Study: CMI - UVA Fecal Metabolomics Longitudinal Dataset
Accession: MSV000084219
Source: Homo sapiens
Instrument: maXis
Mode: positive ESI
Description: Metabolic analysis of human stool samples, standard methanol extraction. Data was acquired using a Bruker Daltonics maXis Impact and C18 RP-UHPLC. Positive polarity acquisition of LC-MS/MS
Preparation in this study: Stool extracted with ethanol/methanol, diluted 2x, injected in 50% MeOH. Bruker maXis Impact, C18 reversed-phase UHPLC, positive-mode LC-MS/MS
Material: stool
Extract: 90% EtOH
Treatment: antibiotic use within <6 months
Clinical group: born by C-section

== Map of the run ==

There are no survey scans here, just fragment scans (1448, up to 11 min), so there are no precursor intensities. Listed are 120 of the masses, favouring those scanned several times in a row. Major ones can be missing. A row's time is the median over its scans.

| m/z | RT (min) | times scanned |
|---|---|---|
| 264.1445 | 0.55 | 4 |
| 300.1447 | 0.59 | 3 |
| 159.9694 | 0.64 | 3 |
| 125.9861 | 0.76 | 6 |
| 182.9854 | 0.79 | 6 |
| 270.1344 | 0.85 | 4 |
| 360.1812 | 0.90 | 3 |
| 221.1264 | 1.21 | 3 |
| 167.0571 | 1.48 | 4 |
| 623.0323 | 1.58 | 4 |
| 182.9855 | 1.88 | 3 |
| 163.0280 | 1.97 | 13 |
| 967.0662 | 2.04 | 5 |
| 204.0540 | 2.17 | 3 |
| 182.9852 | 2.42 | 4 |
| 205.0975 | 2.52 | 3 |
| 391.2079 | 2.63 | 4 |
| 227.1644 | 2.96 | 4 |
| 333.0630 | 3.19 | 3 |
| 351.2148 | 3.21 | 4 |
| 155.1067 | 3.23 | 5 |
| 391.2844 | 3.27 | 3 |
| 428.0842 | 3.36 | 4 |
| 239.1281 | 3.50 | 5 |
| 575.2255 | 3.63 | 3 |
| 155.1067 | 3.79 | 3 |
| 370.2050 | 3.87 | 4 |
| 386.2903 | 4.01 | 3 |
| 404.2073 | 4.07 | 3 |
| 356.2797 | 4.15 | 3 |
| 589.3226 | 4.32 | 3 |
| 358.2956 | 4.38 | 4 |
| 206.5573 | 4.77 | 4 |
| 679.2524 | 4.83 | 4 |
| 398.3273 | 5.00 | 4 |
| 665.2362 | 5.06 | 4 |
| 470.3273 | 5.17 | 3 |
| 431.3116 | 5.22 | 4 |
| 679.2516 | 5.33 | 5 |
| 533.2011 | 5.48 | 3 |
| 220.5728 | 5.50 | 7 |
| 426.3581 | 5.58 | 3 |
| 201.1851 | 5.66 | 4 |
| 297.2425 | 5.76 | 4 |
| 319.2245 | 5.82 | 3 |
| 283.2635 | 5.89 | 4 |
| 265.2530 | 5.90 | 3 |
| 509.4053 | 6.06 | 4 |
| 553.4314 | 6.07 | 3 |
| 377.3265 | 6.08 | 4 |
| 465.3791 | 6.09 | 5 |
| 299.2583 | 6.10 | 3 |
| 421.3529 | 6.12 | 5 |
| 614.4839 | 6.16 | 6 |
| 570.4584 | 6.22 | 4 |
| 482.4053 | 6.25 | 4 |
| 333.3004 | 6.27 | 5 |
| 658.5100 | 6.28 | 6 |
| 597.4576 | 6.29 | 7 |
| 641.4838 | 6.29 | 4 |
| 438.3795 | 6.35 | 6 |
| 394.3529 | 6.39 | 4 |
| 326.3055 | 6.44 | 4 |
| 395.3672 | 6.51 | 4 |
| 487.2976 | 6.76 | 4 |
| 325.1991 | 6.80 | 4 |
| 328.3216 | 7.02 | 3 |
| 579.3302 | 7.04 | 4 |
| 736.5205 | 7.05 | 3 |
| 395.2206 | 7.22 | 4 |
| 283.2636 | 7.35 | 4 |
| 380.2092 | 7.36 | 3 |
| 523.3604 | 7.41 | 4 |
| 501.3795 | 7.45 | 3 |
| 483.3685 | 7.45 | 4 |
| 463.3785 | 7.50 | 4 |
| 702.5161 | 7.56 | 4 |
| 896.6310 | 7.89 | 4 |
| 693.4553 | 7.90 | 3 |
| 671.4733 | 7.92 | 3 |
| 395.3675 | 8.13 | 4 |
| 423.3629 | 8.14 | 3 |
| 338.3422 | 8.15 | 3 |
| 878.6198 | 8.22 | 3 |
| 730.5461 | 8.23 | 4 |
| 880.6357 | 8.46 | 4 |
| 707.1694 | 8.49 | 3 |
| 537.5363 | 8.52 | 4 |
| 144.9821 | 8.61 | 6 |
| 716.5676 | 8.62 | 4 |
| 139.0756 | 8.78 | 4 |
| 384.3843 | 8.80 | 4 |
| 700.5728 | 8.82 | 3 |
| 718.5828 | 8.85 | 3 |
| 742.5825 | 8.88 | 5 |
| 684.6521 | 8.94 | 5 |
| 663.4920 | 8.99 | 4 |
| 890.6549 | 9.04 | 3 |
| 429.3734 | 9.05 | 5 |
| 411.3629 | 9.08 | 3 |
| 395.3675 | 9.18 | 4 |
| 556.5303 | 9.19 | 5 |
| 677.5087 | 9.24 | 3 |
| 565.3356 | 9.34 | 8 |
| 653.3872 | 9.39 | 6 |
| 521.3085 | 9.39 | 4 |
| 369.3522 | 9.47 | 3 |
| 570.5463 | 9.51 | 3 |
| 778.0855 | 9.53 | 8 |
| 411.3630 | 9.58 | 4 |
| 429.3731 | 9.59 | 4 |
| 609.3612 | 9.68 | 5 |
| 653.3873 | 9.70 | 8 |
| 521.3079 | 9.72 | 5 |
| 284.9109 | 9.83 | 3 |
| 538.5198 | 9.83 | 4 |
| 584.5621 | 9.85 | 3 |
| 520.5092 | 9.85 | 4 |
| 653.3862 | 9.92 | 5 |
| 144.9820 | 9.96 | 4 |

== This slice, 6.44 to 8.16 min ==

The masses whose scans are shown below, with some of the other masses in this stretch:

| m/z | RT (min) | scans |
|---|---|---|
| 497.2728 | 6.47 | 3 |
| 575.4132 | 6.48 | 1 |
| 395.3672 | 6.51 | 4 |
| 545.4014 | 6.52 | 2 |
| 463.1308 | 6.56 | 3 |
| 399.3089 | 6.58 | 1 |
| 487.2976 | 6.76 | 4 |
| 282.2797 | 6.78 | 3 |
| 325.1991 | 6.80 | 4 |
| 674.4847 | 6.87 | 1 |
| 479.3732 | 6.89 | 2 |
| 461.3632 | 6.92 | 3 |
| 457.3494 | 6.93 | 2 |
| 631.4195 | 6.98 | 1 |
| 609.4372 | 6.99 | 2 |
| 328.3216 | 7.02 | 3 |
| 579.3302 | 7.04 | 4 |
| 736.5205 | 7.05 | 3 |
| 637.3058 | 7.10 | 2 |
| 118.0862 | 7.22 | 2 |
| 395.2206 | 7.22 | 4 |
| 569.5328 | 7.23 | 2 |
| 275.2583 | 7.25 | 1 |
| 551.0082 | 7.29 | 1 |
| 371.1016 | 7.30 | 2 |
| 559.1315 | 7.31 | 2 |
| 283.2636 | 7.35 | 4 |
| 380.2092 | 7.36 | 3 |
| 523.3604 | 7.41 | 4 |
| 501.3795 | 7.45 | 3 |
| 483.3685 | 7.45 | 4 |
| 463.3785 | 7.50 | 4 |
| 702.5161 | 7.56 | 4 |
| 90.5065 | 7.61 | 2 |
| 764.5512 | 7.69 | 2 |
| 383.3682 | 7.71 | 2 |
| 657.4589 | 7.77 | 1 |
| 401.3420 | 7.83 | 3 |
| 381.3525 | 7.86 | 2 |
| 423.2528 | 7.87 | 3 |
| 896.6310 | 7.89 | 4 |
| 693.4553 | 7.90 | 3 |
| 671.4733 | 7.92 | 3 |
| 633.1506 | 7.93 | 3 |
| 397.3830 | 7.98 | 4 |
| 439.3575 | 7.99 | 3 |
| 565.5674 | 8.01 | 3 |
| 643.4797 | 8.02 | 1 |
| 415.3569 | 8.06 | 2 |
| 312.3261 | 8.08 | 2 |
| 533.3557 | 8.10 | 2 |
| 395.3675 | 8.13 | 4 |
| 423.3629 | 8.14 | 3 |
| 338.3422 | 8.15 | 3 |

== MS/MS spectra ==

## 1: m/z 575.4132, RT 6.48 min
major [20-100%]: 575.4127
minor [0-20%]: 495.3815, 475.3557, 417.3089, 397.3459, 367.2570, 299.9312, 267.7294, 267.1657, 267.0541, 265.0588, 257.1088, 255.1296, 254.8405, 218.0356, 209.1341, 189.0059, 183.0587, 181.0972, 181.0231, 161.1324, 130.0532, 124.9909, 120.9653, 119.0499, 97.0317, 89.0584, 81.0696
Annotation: By mass alone: 161.1324 C12H17+, 81.0696 C6H9+.

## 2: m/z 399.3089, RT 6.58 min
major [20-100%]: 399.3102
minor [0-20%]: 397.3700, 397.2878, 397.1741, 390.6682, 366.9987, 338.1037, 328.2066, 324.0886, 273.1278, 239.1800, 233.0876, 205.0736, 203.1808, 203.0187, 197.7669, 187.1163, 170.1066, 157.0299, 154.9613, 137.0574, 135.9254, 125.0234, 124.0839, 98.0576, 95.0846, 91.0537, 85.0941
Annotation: By mass alone: 125.0234 C6H5O3+, 91.0537 C7H7+.

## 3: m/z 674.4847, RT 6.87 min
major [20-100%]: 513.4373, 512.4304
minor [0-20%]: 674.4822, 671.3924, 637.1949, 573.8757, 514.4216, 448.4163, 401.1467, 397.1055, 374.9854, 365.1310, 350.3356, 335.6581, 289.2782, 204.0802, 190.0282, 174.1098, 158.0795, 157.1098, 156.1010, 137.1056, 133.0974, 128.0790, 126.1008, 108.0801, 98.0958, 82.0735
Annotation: Precursor loses C6H10O5 to 512.4304. By mass alone: 133.0974 C5H13N2O2+.

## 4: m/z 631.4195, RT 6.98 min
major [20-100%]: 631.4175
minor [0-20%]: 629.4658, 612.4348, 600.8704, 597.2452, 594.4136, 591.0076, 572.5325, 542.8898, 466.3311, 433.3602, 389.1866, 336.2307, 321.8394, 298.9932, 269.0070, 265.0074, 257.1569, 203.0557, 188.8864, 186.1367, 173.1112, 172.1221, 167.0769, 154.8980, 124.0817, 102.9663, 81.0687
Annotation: Best ion formula, uncertain: C35H60NaO8+. This ion alone may not settle the call.

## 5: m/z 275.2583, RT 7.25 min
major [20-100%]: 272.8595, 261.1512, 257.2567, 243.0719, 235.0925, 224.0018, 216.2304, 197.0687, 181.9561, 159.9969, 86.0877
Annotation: Best ion formula, uncertain: C16H35O3+. This ion alone may not settle the call.

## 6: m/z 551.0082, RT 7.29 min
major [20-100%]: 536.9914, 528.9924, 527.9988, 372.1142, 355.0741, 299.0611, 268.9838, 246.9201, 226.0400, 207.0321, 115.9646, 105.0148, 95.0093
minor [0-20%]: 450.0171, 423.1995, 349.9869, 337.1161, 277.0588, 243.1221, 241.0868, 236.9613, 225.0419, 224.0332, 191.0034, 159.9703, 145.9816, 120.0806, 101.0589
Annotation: By mass alone: 120.0806 C8H10N+.

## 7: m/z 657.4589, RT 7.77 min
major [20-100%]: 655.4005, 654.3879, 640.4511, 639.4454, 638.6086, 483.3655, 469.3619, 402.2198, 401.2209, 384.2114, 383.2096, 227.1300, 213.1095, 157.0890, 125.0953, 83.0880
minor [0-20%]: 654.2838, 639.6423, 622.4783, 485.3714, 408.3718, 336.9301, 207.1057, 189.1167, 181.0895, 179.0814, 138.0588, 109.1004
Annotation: The ion is C36H65O10+. A better scan would help confirm this.

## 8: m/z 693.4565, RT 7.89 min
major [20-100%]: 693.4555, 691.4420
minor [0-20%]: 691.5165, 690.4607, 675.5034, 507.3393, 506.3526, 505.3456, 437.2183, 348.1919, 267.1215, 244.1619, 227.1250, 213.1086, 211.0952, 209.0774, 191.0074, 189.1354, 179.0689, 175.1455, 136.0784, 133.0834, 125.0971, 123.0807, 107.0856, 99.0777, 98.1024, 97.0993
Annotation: The ion is C37H66NaO10+. A better scan would help confirm this.

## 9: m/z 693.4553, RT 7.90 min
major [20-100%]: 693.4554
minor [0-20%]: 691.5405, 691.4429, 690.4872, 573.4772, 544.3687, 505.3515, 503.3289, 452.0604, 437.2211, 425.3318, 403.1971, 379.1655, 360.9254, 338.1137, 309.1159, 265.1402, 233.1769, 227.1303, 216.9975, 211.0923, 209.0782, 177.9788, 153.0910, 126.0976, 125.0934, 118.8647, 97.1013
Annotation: The ion is C37H66NaO10+. A better scan would help confirm this.

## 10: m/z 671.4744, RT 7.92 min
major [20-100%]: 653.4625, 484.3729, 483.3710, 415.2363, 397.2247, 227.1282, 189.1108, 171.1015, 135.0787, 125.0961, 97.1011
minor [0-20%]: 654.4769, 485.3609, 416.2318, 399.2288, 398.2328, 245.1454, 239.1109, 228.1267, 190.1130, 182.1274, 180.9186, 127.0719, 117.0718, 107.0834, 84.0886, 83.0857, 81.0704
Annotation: Best ion formula, uncertain: C37H67O10+. This ion alone may not settle the call.

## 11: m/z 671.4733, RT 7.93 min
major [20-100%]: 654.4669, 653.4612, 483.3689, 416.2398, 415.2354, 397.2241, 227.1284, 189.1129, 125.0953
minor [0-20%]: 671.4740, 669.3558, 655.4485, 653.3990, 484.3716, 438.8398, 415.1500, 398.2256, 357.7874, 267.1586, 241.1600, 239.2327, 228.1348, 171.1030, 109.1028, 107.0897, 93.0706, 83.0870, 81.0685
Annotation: Best ion formula, uncertain: C37H67O10+.
Fragment ions: 93.0706 C7H9+; 125.0953 C8H13O+; 189.1129 C9H17O4+; 227.1284 C12H19O4+; 267.1586 C15H23O4+; 483.3689 C28H51O6+; 653.4612 C37H65O9+ loss of H2O; 671.4740 C37H67O10+ precursor

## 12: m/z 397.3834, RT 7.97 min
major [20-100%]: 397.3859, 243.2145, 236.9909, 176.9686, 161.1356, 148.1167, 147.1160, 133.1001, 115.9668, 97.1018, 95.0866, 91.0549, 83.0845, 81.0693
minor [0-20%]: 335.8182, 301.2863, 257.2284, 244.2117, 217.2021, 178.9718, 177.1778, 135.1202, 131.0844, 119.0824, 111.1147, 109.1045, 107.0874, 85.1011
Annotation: By mass alone: 97.1018 C7H13+, 91.0549 C7H7+, 85.1011 C6H13+, 81.0693 C6H9+.

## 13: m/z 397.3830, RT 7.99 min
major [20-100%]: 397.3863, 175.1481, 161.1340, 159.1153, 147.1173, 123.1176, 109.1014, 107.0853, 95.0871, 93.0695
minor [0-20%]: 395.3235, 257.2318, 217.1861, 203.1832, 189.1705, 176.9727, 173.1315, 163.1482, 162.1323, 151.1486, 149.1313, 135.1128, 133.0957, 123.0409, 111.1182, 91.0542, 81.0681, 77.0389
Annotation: By mass alone: 163.1482 C12H19+, 151.1486 C11H19+, 147.1173 C11H15+, 135.1128 C5H15N2O2+, 109.1014 C8H13+, 107.0853 C8H11+, 93.0695 C7H9+, 91.0542 C7H7+, 77.0389 C6H5+.

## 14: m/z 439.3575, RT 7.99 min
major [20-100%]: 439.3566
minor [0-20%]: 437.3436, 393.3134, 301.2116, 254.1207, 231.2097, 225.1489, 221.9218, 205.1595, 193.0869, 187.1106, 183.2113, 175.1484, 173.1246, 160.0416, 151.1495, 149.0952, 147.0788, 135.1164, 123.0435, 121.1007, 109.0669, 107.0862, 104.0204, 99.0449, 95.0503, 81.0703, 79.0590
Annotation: Best ion formula, uncertain: C30H47O2+.

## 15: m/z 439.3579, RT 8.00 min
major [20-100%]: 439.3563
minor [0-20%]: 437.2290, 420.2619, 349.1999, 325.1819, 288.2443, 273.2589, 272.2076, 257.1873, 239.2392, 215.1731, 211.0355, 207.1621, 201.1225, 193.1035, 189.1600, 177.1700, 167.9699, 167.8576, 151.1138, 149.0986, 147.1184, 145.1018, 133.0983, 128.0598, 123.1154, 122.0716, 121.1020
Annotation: Best ion formula, uncertain: C30H47O2+.

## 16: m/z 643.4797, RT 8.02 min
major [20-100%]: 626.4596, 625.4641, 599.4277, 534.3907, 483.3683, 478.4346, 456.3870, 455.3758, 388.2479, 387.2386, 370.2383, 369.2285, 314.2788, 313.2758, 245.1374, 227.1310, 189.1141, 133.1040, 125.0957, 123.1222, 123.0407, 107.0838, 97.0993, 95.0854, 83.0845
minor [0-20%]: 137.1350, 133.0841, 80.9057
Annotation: The ion is C36H67O9+. A better scan would help confirm this.

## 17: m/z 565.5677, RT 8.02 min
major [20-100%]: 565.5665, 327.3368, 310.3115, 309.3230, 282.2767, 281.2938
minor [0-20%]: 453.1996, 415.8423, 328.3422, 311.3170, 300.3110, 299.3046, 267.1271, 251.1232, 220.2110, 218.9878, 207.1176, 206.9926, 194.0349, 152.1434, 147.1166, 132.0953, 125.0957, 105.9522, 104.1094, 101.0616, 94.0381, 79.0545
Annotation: The ion is C36H73N2O2+. A better scan would help confirm this.

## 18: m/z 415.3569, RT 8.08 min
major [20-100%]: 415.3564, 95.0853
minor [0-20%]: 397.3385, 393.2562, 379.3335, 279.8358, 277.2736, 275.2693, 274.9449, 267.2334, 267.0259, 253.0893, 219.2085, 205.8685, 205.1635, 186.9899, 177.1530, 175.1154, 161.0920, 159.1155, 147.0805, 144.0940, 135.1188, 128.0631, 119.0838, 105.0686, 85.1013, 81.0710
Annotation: Best ion formula, uncertain: C28H47O2+.

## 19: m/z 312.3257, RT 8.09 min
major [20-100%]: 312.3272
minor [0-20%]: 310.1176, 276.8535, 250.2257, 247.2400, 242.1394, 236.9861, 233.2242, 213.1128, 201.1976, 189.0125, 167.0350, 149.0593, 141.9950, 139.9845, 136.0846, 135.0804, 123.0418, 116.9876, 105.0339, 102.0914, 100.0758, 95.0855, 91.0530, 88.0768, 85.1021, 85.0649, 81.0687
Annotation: The ion is C20H42NO+. A better scan would help confirm this.

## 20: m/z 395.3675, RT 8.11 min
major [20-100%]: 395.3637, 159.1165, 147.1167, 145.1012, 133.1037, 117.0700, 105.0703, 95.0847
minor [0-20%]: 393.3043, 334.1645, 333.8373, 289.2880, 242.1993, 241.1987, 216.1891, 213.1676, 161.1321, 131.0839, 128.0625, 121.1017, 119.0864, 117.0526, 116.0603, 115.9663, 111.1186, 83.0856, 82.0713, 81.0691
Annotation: By mass alone: 161.1321 C12H17+, 159.1165 C12H15+, 147.1167 C11H15+, 145.1012 C11H13+, 121.1017 C9H13+, 117.0700 C9H9+, 105.0703 C8H9+, 83.0856 C6H11+.

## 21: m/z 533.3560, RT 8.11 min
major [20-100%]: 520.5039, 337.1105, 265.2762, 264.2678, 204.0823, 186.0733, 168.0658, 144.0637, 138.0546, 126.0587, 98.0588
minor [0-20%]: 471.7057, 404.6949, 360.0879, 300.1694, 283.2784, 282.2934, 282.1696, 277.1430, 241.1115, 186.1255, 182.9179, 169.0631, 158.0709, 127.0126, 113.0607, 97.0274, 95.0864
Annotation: By mass alone: 168.0658 C8H10NO3+, 158.0709 C9H8N3+.

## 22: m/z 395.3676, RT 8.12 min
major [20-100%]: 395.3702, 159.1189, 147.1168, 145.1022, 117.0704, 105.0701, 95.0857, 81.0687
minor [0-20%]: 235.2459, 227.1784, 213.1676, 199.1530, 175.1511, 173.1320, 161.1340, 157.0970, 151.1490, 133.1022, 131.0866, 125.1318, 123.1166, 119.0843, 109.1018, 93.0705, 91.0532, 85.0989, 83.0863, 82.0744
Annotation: By mass alone: 173.1320 C13H17+, 157.0970 C7H13N2O2+, 147.1168 C11H15+, 123.1166 C9H15+, 117.0704 C9H9+, 109.1018 C8H13+, 105.0701 C8H9+, 95.0857 C7H11+, 93.0705 C7H9+.

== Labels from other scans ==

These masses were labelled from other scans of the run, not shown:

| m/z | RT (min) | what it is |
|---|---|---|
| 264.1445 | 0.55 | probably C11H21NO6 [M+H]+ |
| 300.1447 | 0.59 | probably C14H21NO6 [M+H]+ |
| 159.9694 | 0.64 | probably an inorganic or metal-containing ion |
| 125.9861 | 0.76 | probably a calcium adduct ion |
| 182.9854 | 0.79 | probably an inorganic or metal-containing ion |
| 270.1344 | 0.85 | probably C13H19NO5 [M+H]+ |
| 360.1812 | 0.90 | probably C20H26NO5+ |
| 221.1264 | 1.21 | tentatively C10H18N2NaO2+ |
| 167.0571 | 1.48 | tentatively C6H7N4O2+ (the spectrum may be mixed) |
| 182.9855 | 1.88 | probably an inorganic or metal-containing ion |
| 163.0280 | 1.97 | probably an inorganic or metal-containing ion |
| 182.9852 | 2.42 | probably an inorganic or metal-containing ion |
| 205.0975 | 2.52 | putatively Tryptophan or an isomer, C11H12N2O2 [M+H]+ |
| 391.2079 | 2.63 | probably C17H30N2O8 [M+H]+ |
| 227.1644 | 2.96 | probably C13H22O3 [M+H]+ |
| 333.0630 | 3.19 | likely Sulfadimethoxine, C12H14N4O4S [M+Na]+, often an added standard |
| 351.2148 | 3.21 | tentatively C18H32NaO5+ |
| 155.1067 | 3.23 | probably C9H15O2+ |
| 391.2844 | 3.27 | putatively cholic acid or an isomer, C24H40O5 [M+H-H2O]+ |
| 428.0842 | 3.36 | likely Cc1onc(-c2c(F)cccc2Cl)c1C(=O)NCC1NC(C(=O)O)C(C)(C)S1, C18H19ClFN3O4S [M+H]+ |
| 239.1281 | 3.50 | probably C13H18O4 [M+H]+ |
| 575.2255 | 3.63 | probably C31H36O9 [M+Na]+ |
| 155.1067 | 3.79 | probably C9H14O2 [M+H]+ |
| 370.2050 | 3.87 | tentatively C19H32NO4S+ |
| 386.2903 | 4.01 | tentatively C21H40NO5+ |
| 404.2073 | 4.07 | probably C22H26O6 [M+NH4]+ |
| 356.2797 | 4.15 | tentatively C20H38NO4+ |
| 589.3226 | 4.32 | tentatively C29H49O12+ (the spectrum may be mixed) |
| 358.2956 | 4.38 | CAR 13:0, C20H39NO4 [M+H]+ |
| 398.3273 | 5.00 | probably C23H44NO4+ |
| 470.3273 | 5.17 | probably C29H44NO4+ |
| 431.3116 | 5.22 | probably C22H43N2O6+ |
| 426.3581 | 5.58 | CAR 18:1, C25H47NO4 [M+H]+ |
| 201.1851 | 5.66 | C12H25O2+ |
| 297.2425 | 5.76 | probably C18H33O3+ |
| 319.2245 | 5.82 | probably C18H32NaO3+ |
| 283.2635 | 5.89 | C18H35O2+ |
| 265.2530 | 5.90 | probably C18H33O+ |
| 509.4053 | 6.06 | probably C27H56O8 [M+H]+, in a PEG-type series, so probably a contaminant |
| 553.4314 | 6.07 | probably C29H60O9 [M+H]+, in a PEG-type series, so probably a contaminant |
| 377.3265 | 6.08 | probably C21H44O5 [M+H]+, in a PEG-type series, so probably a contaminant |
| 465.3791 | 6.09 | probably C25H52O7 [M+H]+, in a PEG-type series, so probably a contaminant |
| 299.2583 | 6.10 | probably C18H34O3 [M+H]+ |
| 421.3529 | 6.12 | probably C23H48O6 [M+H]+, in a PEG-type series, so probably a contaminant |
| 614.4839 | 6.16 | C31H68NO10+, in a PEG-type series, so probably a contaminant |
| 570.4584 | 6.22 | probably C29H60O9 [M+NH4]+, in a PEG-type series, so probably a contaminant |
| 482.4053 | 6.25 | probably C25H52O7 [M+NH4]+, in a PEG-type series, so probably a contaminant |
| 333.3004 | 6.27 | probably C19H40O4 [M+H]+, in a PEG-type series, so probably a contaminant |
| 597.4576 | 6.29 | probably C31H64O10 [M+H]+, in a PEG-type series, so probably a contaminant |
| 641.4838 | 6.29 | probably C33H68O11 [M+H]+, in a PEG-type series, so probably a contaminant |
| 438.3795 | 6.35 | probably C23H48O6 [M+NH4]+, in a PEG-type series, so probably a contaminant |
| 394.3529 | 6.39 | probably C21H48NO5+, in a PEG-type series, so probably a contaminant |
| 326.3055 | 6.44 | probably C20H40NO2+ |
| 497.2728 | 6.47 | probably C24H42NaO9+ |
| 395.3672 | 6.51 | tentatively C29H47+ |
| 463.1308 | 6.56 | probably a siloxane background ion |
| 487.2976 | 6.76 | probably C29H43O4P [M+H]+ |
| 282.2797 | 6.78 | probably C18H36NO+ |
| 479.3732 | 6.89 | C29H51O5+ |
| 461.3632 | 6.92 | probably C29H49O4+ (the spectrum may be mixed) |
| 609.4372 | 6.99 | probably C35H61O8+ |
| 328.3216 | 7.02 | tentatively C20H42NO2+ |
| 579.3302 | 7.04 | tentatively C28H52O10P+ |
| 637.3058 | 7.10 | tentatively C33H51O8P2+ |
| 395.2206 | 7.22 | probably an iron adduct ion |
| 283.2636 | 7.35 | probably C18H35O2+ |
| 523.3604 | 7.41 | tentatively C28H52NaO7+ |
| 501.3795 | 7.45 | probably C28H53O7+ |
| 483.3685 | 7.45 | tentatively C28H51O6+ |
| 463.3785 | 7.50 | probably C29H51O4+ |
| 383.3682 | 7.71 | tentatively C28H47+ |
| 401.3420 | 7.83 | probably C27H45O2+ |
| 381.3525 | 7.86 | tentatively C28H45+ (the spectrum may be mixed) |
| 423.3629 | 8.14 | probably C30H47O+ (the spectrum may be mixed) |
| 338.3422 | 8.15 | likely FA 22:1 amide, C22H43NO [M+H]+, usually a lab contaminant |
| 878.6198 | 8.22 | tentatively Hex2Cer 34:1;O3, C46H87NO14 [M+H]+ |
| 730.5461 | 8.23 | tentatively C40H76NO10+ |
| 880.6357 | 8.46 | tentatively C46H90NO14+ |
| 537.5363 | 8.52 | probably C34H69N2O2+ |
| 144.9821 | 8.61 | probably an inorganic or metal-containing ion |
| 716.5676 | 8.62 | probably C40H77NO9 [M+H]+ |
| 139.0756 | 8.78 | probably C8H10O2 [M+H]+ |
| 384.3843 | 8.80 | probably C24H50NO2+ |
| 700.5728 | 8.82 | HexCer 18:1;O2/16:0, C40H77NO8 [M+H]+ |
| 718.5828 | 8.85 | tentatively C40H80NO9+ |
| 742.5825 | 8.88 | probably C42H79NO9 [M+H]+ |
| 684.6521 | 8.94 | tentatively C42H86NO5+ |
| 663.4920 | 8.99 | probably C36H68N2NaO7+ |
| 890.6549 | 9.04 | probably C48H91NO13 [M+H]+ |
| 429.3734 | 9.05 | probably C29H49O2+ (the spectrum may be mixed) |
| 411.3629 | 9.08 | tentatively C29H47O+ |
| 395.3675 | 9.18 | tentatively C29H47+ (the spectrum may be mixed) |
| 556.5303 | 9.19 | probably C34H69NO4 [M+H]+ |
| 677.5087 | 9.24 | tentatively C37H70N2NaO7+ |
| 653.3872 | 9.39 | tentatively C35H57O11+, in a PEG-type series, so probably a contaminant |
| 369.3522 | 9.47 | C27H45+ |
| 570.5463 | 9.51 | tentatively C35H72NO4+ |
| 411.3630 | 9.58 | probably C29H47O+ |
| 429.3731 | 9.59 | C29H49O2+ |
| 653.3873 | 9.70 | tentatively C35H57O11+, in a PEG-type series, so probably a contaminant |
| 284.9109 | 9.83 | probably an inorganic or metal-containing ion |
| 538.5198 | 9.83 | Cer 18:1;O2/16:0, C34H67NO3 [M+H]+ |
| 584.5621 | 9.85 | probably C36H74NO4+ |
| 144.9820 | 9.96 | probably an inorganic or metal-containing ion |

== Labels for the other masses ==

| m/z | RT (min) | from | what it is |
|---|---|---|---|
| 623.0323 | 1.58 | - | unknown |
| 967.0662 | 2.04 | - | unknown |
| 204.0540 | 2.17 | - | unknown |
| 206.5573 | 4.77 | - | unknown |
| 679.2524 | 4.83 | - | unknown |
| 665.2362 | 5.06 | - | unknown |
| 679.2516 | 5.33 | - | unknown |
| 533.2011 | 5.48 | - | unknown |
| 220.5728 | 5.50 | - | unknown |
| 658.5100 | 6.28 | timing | probably [M+NH4]+ of the molecule that gives 641.4838 (C33H68O11), in a PEG-type series, so probably a contaminant |
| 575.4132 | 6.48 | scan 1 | unknown |
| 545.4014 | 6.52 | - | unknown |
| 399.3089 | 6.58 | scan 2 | unknown |
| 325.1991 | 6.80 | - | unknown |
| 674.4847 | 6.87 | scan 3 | unknown |
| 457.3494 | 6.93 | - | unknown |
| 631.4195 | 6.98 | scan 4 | tentatively C35H60NaO8+ |
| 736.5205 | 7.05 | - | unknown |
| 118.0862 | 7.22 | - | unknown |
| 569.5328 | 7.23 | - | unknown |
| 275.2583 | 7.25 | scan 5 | tentatively C16H35O3+ |
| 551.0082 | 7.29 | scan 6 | unknown |
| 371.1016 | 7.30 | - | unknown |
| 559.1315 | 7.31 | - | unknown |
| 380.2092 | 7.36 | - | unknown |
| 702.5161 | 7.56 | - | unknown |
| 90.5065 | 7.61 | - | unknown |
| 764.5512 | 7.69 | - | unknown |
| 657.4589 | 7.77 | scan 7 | probably C36H65O10+ |
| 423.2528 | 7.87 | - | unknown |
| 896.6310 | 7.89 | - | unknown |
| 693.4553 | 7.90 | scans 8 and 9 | probably C37H66NaO10+ |
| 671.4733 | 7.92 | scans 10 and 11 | tentatively C37H67O10+ |
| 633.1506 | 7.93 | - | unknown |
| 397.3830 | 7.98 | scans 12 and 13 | unknown |
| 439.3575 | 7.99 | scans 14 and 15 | tentatively C30H47O2+ |
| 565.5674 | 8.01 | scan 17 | probably C36H73N2O2+ |
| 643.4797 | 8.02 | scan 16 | probably C36H67O9+ |
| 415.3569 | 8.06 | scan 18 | tentatively C28H47O2+ |
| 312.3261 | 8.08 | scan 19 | probably C20H42NO+ |
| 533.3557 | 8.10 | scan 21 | unknown |
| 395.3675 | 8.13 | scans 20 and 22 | unknown |
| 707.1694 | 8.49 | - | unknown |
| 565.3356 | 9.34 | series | likely an ethoxylated polymer, in a series 44.026 Da apart in neutral mass |
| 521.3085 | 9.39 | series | likely an ethoxylated polymer, in a series 44.026 Da apart in neutral mass |
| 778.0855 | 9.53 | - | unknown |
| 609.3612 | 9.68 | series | likely an ethoxylated polymer, in a series 44.026 Da apart in neutral mass |
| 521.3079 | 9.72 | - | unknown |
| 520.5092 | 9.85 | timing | probably [M+H-H2O]+ of the molecule that gives 538.5198 (Cer 18:1;O2/16:0) |
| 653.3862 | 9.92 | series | likely an ethoxylated polymer, in a series 44.026 Da apart in neutral mass |

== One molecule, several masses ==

- At 6.29 min, 2 masses probably come from one molecule, C33H68O11, in a PEG-type series, so probably a contaminant: 641.4838 [M+H]+ and 658.5100 [M+NH4]+.
- At 9.83 min, 2 masses probably come from one molecule, Cer 18:1;O2/16:0 (C34H67NO3): 538.5198 [M+H]+ and 520.5092 [M+H-H2O]+.